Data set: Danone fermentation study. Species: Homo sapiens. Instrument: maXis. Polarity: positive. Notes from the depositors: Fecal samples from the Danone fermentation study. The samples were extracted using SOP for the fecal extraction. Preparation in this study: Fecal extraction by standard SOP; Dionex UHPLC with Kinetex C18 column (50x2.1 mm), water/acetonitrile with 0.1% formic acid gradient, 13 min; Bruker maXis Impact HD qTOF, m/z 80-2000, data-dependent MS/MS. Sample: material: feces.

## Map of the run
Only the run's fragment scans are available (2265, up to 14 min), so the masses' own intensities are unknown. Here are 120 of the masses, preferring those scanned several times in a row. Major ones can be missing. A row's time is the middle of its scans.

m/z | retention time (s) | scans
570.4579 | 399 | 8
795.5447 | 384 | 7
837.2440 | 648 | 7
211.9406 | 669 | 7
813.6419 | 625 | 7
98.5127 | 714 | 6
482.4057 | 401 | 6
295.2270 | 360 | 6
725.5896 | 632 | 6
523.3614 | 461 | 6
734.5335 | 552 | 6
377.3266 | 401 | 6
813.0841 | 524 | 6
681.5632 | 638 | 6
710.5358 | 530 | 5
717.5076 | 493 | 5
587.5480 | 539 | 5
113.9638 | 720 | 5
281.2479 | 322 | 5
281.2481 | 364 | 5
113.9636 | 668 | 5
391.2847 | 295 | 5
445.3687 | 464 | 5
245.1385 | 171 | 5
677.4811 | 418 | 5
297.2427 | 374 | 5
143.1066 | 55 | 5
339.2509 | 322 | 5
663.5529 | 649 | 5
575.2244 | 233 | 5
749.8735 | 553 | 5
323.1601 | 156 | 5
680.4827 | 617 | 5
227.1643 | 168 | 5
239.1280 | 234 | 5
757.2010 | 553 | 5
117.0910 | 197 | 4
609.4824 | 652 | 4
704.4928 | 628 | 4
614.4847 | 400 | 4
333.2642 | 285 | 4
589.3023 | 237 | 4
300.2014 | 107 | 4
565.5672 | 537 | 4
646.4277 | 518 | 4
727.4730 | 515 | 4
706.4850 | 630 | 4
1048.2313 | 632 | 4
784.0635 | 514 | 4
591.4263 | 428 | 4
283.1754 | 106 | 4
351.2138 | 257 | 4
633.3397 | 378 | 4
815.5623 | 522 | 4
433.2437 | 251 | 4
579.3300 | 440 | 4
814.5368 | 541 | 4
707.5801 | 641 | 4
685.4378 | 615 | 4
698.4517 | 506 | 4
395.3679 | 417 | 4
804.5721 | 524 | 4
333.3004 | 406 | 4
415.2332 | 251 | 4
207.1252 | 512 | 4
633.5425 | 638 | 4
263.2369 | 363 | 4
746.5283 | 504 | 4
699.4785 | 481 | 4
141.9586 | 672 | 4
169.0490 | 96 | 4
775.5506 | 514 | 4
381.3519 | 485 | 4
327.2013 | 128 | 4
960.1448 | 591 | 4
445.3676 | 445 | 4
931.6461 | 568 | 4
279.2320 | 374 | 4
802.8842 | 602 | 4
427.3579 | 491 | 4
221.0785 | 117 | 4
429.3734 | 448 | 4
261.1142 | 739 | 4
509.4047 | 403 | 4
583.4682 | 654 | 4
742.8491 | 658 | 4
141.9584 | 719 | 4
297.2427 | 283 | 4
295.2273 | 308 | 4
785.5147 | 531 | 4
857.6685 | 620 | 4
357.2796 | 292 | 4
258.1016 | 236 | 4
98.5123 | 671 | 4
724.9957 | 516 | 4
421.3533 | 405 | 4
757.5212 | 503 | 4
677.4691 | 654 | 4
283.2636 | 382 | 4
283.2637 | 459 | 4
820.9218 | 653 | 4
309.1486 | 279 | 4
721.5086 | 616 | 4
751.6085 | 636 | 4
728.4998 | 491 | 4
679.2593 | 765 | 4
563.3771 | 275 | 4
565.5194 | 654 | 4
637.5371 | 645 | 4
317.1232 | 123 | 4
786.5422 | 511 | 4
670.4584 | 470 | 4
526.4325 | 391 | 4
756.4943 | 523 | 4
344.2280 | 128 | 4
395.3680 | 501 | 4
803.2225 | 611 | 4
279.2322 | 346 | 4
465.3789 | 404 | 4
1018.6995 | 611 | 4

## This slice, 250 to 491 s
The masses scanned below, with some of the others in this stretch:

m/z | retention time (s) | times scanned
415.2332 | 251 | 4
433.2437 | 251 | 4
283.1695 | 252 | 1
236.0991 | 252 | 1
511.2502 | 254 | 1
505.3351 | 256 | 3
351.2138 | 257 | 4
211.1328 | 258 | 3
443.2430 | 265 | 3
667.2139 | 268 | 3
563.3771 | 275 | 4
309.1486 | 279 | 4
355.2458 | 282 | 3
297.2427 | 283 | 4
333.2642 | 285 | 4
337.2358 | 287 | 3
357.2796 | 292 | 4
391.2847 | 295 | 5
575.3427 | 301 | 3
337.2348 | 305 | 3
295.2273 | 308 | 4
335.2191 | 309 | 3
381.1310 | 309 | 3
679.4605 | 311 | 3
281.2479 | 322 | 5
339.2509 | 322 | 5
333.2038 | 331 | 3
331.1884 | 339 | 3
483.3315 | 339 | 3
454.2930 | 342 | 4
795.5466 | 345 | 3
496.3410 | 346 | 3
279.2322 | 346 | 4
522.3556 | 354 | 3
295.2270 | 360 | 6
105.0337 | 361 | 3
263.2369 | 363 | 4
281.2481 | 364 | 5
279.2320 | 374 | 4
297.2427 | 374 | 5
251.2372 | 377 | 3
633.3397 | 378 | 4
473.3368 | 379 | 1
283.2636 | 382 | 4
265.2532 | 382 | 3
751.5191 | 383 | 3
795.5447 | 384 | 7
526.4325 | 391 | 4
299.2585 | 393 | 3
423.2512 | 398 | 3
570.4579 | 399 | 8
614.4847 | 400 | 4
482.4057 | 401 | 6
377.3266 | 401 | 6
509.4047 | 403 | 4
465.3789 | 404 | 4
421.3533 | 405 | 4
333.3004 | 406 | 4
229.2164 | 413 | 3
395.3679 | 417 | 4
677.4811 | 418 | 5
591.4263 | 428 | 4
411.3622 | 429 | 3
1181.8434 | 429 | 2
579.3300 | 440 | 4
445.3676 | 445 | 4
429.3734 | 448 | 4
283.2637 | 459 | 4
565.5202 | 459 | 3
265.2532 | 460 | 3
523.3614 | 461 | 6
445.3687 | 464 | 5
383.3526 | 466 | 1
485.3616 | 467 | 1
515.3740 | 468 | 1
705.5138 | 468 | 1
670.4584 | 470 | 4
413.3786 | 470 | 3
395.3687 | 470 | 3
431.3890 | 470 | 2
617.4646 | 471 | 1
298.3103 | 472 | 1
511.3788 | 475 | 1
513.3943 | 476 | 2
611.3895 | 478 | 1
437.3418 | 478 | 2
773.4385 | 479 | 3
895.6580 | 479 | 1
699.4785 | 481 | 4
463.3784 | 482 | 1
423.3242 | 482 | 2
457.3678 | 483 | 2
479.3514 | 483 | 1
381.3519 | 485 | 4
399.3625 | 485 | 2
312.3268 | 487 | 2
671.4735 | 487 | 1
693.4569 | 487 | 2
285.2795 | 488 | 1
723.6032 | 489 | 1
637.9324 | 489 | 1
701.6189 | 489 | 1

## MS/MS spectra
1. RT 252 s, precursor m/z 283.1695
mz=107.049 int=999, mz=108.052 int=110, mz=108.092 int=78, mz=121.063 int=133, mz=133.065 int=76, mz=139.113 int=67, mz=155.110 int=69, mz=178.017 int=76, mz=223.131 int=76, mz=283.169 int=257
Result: Ion formula probably C19H23O2+.
Peak formulas, by exact mass: 283.169: C19H23O2+ (precursor) | 133.065: C9H9O+ loss of C10H14O | 107.049: C7H7O+ loss of C12H16O

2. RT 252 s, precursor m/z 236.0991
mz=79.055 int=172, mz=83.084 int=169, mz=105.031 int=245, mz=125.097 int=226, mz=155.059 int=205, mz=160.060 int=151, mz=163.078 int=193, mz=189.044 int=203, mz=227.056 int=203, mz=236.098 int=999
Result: Formula: undetermined. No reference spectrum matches.

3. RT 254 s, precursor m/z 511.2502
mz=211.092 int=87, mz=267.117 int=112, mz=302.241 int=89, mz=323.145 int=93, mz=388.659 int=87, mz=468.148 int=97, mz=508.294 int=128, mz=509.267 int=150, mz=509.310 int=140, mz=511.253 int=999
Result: Ion formula probably C22H35N6O8+. This spectrum alone may not be enough to confirm it.

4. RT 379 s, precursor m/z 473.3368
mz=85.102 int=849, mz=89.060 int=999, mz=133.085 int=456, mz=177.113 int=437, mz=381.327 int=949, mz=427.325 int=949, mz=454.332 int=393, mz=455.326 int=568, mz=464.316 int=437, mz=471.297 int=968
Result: Losses from the precursor: H2O to 455.326. Low-mass fragments fit 89.060 C4H9O2+. Formula: undetermined. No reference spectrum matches.

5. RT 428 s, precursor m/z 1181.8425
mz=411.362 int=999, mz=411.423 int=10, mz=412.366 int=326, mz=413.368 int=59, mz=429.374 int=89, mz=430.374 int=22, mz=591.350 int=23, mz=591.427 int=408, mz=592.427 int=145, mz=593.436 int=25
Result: The ion is C70H117O14+.
Peak formulas, by exact mass: 429.374: C29H49O2+ | 411.362: C29H47O+

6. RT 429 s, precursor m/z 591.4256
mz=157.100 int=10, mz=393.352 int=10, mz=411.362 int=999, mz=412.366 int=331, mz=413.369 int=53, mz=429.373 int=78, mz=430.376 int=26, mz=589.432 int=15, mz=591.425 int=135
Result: Ion C35H59O7+, likely [M+H]+ of C35H58O7; structure open.
Peak formulas, by exact mass: 591.425: C35H59O7+ (precursor) | 429.373: C29H49O2+ loss of C6H10O5 | 411.362: C29H47O+ loss of C6H12O6
Structure candidates for C35H58O7 [M+H]+, most likely first: 0.47 CCC(CCC(C)C1CCC2C3C(=O)C=C4CC(OC5OC(CO)C(O)C(O)C5O)CCC4(C)C3CCC12C)C(C)C | 0.53 other

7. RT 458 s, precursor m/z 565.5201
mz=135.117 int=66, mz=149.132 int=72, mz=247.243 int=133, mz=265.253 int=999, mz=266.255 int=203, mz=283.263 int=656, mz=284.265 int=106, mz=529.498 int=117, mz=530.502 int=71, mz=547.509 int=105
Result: The ion is C36H69O4+. Class: Fatty Acyls.
Peak formulas, by exact mass: 547.509: C36H67O3+ loss of H2O | 529.498: C36H65O2+ loss of 2 H2O | 283.263: C18H35O2+ | 265.253: C18H33O+ | 149.132: C11H17+ | 135.117: C10H15+

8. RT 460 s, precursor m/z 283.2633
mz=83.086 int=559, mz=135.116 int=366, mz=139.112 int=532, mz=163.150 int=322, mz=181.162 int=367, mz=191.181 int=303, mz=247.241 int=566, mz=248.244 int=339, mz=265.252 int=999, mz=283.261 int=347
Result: The ion is C18H35O2+.
Peak formulas, by exact mass: 283.261: C18H35O2+ (precursor) | 265.252: C18H33O+ loss of H2O | 247.241: C18H31+ loss of 2 H2O | 139.112: C9H15O+ loss of C9H20O | 135.116: C10H15+ | 83.086: C6H11+

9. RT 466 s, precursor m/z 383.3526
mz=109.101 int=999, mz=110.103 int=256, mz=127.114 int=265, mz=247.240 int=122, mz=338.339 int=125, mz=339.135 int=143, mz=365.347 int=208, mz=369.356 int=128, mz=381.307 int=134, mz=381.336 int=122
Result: The ion is C24H47O3+.

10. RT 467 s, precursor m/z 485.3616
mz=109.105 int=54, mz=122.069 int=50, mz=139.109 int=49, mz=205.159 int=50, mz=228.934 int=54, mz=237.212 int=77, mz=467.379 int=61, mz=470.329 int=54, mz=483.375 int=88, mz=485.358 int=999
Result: Ion formula probably C29H50NaO4+. Another ion of the same compound would help confirm this.

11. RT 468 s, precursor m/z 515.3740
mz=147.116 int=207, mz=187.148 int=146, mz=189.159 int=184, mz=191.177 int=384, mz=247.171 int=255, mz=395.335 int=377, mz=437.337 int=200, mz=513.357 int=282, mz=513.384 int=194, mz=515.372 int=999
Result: Ion formula probably C32H51O5+.

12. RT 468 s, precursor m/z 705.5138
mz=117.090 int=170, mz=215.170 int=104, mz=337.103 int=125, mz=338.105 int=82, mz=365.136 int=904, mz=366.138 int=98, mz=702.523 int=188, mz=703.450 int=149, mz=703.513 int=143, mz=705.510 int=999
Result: Formula: undetermined. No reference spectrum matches.

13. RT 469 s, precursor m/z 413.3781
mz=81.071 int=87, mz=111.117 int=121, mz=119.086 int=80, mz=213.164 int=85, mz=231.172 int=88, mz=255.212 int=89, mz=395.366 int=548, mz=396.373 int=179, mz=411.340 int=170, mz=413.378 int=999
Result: The ion is C29H49O+.

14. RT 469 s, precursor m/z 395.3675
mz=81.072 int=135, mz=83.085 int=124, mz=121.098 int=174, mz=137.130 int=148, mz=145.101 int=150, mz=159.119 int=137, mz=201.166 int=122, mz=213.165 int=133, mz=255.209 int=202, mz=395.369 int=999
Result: Ion formula probably C29H47+. A better scan would help confirm this.

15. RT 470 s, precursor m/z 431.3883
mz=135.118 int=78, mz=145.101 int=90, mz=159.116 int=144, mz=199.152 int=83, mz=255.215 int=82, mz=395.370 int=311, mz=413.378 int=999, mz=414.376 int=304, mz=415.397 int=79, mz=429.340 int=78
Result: The ion is C29H51O2+.
Peak formulas, by exact mass: 413.378: C29H49O+ loss of H2O | 145.101: C11H13+

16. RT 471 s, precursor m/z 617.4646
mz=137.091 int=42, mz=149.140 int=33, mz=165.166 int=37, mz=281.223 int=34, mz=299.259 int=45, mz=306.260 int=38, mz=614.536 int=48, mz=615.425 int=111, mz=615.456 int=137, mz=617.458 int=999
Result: Low-mass fragments fit 149.140 C5H17N4O+. Formula: undetermined. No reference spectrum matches.

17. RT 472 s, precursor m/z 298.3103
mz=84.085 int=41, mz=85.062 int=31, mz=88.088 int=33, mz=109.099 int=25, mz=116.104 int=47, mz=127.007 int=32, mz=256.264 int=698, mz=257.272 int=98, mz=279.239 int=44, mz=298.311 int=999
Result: Ion C19H40NO+, likely [M+H]+ of C19H39NO; structure open. A better scan would help confirm this.
Peak formulas, by exact mass: 298.311: C19H40NO+ (precursor) | 256.264: C16H34NO+ loss of C3H6
Structure candidates for C19H39NO [M+H]+, most likely first: 0.14 Hexadecanoic acid propylamide, CCCCCCCCCCCCCCCC(=O)NCCC | 0.86 other

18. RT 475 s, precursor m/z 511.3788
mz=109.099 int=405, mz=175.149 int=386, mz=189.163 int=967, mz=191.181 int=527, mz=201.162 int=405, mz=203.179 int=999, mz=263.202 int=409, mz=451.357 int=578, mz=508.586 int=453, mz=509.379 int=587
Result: The ion is C33H51O4+.

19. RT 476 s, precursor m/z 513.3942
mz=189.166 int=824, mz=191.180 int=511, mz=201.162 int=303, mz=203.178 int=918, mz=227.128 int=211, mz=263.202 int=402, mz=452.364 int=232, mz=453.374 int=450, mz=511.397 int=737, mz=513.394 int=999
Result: The ion is C33H53O4+. A better scan would help confirm this.

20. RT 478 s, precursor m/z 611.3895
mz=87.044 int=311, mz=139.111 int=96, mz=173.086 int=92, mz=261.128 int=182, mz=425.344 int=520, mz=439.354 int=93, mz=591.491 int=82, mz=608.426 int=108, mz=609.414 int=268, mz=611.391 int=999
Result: Low-mass fragments fit 87.044 C4H7O2+. Formula: undetermined. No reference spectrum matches.

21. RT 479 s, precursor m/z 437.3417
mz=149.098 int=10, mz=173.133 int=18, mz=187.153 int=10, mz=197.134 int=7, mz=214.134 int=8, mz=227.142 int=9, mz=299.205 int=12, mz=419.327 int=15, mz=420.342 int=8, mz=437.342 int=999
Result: Ion formula probably C30H45O2+.

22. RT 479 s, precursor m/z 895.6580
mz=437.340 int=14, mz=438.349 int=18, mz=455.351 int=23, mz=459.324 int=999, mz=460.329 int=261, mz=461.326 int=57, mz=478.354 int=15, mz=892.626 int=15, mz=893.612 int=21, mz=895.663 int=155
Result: Ion formula probably C60H88NaO4+.
Peak formulas, by exact mass: 895.663: C60H88NaO4+ (precursor) | 459.324: C30H44NaO2+

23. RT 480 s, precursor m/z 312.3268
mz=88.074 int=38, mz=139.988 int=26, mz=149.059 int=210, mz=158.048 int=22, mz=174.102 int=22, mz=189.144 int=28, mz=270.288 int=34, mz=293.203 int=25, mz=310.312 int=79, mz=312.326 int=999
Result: The ion is C20H42NO+. A better scan would help confirm this.

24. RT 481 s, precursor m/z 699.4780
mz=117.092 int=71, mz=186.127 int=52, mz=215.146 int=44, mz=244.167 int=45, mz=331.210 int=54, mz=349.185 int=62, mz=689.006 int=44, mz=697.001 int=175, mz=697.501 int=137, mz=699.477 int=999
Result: Ion formula probably C40H68NaO8+. Another ion of the same compound would help confirm this.

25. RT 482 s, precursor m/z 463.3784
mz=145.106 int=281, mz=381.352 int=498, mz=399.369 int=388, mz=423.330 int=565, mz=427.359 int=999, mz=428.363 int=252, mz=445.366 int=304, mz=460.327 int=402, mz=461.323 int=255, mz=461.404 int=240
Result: The ion is C29H51O4+. Much of the strong signal is not assigned to this ion.

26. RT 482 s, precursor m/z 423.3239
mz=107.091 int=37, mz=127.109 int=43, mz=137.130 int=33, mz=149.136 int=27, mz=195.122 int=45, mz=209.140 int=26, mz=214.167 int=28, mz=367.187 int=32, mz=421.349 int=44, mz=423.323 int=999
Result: The ion is C27H44NaO2+. Another ion of the same compound would help confirm this.

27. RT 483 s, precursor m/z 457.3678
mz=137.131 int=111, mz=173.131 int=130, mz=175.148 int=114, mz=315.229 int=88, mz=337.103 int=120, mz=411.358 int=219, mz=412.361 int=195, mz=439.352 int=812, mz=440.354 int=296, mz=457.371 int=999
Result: The ion is C30H49O3+.

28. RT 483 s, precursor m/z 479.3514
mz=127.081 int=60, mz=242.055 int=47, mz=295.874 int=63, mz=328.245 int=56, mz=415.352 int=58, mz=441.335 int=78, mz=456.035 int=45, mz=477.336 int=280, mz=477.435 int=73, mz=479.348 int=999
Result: Ion formula probably C30H48NaO3+. A better scan would help confirm this.

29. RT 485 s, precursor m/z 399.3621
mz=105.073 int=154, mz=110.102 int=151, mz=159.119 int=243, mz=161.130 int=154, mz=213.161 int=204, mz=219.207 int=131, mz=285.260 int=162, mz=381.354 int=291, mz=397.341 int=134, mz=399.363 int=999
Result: Ion formula probably C28H47O+.

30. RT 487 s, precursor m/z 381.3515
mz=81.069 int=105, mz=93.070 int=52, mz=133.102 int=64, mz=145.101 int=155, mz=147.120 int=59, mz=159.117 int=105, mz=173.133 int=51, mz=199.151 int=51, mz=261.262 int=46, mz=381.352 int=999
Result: Ion formula probably C28H45+. A better scan would help confirm this.

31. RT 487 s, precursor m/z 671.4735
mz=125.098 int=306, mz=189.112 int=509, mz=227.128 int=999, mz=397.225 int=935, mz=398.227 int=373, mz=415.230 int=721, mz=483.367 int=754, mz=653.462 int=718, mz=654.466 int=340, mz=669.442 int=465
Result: The ion is C37H67O10+. A better scan would help confirm this.

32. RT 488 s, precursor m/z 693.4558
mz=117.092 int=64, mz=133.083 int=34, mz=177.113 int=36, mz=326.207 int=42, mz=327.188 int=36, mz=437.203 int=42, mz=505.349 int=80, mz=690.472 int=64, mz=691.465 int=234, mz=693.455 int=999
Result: The ion is C37H66NaO10+. A better scan would help confirm this.

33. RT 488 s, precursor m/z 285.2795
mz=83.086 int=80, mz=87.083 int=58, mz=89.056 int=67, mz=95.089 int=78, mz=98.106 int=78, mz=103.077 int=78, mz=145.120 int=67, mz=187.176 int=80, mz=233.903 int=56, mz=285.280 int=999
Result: The ion is C18H37O2+.

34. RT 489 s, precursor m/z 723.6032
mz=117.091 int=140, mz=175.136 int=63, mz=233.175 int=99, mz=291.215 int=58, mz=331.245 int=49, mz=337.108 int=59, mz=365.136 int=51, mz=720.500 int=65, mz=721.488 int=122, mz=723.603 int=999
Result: Ion formula probably C44H80N2NaO4+. Another ion of the same compound would help confirm this.

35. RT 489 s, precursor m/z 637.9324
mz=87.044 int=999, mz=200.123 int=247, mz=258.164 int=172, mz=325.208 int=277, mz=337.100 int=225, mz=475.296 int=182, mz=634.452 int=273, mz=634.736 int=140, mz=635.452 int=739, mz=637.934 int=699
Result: Low-mass fragments fit 87.044 C4H7O2+. Formula: undetermined. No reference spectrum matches.

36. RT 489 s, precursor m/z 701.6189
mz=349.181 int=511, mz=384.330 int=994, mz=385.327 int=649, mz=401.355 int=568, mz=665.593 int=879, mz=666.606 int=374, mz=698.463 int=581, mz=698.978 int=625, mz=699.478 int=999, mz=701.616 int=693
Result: Ion C44H81N2O4+, likely [M+H]+ of C44H80N2O4; structure open.

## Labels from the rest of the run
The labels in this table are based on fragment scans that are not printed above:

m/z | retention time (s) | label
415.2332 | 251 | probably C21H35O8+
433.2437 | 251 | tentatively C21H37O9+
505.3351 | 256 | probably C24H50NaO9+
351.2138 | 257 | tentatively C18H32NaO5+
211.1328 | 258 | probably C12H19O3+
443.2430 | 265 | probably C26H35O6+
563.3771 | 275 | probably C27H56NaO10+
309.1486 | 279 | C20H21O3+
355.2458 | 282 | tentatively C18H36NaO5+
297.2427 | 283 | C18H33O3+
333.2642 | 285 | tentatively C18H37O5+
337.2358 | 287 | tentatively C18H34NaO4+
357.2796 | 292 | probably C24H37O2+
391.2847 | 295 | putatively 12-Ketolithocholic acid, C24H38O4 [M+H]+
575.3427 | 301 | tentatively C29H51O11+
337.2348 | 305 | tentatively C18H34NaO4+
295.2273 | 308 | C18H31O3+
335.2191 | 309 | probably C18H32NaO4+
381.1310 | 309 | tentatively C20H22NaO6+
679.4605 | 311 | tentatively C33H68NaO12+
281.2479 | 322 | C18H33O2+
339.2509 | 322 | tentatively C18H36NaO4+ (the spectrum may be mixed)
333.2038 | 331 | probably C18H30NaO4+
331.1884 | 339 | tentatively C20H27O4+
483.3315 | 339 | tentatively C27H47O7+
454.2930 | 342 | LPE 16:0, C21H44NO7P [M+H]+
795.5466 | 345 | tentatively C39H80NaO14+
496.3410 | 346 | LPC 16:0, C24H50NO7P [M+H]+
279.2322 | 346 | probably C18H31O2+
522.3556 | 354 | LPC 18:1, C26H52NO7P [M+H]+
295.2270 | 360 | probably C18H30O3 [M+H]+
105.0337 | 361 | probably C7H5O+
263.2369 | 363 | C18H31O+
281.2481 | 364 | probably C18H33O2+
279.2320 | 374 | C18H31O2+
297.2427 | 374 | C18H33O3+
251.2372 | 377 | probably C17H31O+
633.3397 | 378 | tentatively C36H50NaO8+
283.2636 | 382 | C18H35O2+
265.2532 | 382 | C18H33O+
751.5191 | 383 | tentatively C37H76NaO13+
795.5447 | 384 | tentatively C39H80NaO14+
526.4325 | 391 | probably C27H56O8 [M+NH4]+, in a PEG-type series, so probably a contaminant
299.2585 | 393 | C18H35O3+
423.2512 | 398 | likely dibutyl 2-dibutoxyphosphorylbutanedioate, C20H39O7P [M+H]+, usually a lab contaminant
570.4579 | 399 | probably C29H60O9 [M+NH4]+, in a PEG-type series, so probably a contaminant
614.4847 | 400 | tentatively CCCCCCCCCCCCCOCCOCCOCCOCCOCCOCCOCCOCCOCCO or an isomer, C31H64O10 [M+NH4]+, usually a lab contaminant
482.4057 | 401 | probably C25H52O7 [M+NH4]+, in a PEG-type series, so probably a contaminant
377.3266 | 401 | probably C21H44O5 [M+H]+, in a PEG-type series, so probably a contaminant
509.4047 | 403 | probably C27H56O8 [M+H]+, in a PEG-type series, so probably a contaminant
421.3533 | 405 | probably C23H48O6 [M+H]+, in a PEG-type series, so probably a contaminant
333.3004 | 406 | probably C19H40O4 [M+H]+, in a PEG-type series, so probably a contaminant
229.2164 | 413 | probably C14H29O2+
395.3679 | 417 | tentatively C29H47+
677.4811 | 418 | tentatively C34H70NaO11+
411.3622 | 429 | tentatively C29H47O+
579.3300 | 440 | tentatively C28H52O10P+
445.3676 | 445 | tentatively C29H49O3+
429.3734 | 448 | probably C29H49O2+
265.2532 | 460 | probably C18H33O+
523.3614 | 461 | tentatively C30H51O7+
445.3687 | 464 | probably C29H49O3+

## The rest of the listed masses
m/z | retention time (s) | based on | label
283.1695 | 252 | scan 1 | tentatively C19H23O2+
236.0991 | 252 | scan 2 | unlabelled
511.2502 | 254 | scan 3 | tentatively C22H35N6O8+
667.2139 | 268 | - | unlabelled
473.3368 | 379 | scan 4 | unlabelled
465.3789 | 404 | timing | probably [M+H]+ of the molecule that gives 482.4057 (C25H52O7), in a PEG-type series, so probably a contaminant
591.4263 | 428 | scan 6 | probably C35H58O7 [M+H]+
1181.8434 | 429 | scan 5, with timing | probably [2M+H]+ of the molecule that gives 591.4263 (C35H58O7)
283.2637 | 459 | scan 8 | C18H35O2+
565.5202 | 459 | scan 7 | C36H69O4+
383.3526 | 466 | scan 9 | probably C24H47O3+
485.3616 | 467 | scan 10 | tentatively C29H50NaO4+
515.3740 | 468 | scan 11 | tentatively C32H51O5+
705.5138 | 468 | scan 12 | unlabelled
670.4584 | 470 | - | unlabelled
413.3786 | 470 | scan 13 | probably C29H49O+
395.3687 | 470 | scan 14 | tentatively C29H47+
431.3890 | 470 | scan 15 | C29H51O2+
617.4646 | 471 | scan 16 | unlabelled
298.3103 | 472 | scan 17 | probably C19H39NO [M+H]+
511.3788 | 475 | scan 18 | probably C33H51O4+
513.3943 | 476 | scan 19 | probably C33H53O4+
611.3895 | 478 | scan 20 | unlabelled
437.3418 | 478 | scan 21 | tentatively C30H45O2+
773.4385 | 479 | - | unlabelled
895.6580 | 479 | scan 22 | tentatively C60H88NaO4+
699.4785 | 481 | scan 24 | tentatively C40H68NaO8+
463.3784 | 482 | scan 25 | probably C29H51O4+ (the spectrum may be mixed)
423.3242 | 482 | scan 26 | probably C27H44NaO2+
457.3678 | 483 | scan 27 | probably C30H49O3+
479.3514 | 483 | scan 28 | tentatively C30H48NaO3+
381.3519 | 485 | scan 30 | tentatively C28H45+
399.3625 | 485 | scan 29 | tentatively C28H47O+
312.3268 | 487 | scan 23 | probably C20H42NO+
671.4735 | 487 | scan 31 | probably C37H67O10+
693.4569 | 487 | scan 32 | probably C37H66NaO10+
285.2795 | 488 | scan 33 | probably C18H37O2+
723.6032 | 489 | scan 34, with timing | probably [M+Na]+ of the molecule that gives 701.6189 (C44H80N2O4)
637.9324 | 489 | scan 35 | unlabelled
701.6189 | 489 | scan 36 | probably C44H80N2O4 [M+H]+

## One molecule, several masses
- At 401 s, 2 masses probably come from one molecule, C25H52O7, in a PEG-type series, so probably a contaminant: 482.4057 [M+NH4]+ and 465.3789 [M+H]+.
- At 428 s, 2 masses probably come from one molecule, C35H58O7: 591.4263 [M+H]+ and 1181.8434 [2M+H]+.
- At 489 s, 2 masses probably come from one molecule, C44H80N2O4: 701.6189 [M+H]+ and 723.6032 [M+Na]+.